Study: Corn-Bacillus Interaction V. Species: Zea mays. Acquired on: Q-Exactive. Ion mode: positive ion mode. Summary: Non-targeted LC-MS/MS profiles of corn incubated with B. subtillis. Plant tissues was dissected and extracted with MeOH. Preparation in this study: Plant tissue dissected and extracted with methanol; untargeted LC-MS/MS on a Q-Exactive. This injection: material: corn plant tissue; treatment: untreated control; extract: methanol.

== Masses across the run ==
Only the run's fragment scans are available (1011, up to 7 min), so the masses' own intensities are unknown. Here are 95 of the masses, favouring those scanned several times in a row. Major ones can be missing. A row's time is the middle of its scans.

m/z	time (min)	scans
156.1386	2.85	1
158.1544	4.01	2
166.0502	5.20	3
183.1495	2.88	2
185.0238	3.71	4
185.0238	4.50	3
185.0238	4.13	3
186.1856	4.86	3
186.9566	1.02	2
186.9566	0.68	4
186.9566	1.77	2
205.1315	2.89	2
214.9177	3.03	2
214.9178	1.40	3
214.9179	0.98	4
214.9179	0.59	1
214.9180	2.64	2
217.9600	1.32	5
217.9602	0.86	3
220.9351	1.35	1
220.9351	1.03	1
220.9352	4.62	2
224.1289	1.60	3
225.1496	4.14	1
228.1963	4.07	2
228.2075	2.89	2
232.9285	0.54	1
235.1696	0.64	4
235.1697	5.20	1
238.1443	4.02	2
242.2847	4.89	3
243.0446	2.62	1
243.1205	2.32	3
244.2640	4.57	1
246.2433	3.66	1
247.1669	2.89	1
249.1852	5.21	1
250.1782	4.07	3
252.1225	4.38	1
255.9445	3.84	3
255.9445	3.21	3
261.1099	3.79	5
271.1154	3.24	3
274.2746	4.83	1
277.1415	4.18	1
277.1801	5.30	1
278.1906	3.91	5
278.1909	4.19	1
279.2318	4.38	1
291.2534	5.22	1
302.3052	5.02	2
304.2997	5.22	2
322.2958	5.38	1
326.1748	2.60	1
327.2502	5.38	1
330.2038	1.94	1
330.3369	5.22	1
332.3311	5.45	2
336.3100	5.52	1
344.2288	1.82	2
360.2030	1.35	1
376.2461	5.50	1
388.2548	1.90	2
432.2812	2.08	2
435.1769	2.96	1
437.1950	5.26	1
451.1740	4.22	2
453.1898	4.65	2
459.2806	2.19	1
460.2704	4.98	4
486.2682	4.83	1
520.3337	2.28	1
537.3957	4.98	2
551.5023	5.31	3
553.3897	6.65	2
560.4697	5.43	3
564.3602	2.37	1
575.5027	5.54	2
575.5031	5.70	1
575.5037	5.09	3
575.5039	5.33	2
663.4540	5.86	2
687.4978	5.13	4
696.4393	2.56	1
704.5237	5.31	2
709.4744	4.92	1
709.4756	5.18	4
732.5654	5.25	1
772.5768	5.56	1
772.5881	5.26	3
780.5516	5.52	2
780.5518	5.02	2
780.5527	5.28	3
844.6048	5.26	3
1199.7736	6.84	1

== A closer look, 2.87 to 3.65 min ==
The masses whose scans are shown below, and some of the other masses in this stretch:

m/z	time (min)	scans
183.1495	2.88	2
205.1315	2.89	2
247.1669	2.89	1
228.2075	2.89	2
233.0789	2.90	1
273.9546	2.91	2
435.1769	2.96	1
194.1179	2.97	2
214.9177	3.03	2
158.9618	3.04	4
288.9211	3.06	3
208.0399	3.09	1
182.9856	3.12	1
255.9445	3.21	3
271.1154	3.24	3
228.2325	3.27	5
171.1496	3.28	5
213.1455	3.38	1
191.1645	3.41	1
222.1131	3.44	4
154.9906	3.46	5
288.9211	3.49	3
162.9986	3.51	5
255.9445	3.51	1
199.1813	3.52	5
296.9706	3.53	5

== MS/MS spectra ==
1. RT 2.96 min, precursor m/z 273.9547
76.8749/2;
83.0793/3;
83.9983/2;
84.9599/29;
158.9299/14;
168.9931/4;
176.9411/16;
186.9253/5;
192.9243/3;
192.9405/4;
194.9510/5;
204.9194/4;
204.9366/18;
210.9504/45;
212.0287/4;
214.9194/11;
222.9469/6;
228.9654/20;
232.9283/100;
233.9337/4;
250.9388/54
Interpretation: Likely inorganic or metal-containing ion.

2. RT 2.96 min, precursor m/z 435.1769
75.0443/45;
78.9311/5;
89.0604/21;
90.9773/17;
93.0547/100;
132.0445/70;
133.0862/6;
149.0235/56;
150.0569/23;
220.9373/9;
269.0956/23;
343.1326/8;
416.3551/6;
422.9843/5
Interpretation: Likely formula C21H26N2O8 ([M+H]+, ion C21H27N2O8+). This scan alone may not settle the call.
Ranked candidates for C21H26N2O8 [M+H]+:
  O=C(Nc1ccc(Cc2ccc(NC(=O)OCC(O)CO)cc2)cc1)OCC(O)CO (in silico) 0.15
  something else 0.85
Peaks:
  75.0443 C3H7O2+
  89.0604 C4H9O2+
  93.0547 C3H9O3+
  132.0445 C8H6NO+
  133.0862 C6H13O3+
  149.0235 C8H5O3+
  269.0956 C20H13O+

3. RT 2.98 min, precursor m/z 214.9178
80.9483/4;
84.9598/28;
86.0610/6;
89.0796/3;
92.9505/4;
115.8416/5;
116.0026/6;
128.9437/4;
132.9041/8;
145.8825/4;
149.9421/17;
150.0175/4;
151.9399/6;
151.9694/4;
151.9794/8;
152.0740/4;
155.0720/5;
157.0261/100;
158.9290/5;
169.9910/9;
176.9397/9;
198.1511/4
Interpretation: Likely inorganic or metal-containing ion.

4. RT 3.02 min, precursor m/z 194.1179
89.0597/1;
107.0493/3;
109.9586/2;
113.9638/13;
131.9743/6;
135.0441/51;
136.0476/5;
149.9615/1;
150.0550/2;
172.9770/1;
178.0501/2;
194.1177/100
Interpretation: Best ion formula, uncertain: C11H16NO2+.
Peaks:
  107.0493 C7H7O+
  135.0441 C8H7O2+
  194.1177 C11H16NO2+ (precursor)

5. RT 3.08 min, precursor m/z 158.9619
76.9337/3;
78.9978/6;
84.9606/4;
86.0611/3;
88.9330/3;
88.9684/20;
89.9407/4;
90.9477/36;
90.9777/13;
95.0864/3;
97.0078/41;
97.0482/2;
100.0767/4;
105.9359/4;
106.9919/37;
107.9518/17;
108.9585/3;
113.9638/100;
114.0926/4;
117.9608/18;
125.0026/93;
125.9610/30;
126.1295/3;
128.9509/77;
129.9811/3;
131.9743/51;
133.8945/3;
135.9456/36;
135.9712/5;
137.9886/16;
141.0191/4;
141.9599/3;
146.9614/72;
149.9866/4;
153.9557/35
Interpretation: Likely salt cluster ion.

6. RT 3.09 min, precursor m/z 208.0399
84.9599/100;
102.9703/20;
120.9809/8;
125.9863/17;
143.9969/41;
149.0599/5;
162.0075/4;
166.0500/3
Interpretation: Probably not a sample metabolite as such: calcium adduct ion, CaC7H10N3O2+.

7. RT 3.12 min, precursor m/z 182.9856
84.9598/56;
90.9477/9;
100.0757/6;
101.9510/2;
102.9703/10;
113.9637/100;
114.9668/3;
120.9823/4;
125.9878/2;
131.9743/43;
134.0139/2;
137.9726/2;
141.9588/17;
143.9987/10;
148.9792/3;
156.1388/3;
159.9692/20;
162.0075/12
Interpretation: Likely inorganic or metal-containing ion.

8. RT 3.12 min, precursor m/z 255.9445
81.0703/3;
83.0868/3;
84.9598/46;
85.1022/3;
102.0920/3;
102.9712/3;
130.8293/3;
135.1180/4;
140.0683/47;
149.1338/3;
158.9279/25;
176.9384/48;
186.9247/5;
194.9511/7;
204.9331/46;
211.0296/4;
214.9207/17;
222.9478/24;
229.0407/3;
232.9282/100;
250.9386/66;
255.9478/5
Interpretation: Likely inorganic or metal-containing ion.

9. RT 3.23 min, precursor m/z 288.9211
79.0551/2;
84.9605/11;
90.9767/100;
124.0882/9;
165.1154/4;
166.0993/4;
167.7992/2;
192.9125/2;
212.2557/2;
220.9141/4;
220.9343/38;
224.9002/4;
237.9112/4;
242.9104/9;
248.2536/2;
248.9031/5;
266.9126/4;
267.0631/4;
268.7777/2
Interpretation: Likely inorganic or metal-containing ion.

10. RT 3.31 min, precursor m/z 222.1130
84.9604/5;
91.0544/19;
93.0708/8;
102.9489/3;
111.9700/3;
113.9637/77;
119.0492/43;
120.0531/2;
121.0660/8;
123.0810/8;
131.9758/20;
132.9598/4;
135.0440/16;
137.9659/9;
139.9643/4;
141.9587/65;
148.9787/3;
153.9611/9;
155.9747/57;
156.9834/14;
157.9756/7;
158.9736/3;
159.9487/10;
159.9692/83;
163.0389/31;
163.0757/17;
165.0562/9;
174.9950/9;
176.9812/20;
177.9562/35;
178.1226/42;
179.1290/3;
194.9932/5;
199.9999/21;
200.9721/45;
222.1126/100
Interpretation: The ion is C12H16NO3+. This scan alone may not settle the call. Some main peaks are unassigned, so the spectrum may be mixed.

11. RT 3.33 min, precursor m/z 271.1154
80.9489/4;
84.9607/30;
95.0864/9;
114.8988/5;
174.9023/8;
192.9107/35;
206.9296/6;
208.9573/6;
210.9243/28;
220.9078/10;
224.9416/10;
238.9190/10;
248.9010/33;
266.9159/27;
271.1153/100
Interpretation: Likely inorganic or metal-containing ion.

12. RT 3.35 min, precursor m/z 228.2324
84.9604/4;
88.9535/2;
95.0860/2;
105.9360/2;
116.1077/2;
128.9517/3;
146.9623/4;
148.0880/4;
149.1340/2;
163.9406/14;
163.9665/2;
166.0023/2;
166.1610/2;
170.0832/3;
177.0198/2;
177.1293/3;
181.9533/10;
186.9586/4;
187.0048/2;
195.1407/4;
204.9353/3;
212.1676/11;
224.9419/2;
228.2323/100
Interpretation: Best ion formula, uncertain: C14H30NO+. This scan alone may not settle the call.

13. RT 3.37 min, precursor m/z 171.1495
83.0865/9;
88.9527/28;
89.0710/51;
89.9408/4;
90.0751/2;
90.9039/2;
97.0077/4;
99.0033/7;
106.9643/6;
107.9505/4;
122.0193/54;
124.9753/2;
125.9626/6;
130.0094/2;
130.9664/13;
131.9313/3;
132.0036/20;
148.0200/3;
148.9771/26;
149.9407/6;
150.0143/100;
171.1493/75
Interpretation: Best ion formula, uncertain: C9H19N2O+. This spectrum alone may not be enough to confirm it. Some main peaks are unassigned, so the spectrum may be mixed.

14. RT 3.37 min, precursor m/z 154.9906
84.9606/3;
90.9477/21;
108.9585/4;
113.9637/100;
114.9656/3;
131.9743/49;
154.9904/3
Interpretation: Likely inorganic or metal-containing ion.

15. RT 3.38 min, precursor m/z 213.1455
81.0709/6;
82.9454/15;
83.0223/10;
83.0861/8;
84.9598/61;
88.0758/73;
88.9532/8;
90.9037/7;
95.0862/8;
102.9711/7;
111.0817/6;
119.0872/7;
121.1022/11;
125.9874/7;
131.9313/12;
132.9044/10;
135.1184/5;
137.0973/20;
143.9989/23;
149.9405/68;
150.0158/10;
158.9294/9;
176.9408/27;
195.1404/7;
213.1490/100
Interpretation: Unassigned.

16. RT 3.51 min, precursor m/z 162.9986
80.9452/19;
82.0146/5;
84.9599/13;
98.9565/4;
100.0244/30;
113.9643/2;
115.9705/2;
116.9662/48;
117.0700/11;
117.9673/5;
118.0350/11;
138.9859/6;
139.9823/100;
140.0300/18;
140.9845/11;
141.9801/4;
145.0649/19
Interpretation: Likely inorganic or metal-containing ion. This scan alone may not settle the call.

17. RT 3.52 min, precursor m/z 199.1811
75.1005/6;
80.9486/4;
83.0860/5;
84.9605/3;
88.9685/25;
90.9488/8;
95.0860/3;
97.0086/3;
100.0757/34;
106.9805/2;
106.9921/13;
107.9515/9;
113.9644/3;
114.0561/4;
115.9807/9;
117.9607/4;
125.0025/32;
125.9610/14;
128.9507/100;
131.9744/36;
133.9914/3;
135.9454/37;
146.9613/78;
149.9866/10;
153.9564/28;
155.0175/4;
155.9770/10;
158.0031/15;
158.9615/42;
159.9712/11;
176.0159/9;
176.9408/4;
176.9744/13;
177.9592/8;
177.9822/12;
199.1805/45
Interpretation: Best ion formula, uncertain: C11H23N2O+. This spectrum alone may not be enough to confirm it. Some main peaks are unassigned, so the spectrum may be mixed.

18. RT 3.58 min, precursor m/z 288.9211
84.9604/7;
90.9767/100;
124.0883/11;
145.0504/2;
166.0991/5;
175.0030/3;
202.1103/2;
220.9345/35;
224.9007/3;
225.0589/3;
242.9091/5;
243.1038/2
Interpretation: Likely inorganic or metal-containing ion.

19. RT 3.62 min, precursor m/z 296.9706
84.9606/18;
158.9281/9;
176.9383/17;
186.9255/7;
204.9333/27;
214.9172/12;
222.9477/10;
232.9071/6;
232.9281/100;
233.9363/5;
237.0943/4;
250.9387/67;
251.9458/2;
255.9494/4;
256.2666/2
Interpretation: Likely inorganic or metal-containing ion.

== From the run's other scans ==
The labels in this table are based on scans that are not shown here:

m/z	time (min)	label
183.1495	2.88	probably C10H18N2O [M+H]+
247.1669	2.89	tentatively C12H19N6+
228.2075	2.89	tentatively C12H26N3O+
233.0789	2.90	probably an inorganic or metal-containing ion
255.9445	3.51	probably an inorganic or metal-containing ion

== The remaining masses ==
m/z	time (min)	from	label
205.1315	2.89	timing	probably [M+Na]+ of the molecule that gives 183.1495 (C10H18N2O)
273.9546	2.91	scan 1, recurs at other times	probably an inorganic or metal-containing ion (perhaps background, or a peak's tail)
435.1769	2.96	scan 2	probably C21H26N2O8 [M+H]+
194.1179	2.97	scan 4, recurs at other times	tentatively C11H16NO2+ (perhaps background, or a peak's tail)
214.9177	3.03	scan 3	probably an inorganic or metal-containing ion
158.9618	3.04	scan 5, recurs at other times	probably a salt cluster ion (perhaps background, or a peak's tail)
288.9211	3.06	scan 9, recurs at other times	probably an inorganic or metal-containing ion (perhaps background, or a peak's tail)
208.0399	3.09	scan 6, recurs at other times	probably a calcium adduct ion (perhaps background, or a peak's tail)
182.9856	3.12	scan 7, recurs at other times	probably an inorganic or metal-containing ion (perhaps background, or a peak's tail)
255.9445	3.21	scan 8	probably an inorganic or metal-containing ion
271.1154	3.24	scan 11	probably an inorganic or metal-containing ion
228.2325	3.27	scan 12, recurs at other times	tentatively C14H30NO+ (perhaps background, or a peak's tail)
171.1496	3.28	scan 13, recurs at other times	tentatively C9H19N2O+ (the spectrum may be mixed) (perhaps background, or a peak's tail)
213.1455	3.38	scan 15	not assigned
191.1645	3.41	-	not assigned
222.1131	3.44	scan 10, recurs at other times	probably C12H16NO3+ (the spectrum may be mixed) (perhaps background, or a peak's tail)
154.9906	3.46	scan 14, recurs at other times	probably an inorganic or metal-containing ion (perhaps background, or a peak's tail)
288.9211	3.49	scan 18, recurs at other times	probably an inorganic or metal-containing ion (perhaps background, or a peak's tail)
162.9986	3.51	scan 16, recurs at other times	probably an inorganic or metal-containing ion (perhaps background, or a peak's tail)
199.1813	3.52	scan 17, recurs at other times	tentatively C11H23N2O+ (the spectrum may be mixed) (perhaps background, or a peak's tail)
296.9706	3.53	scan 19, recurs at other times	probably an inorganic or metal-containing ion (perhaps background, or a peak's tail)

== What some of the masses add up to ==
- At 2.88 min, 2 masses probably come from one molecule, C10H18N2O: 183.1495 [M+H]+ and 205.1315 [M+Na]+.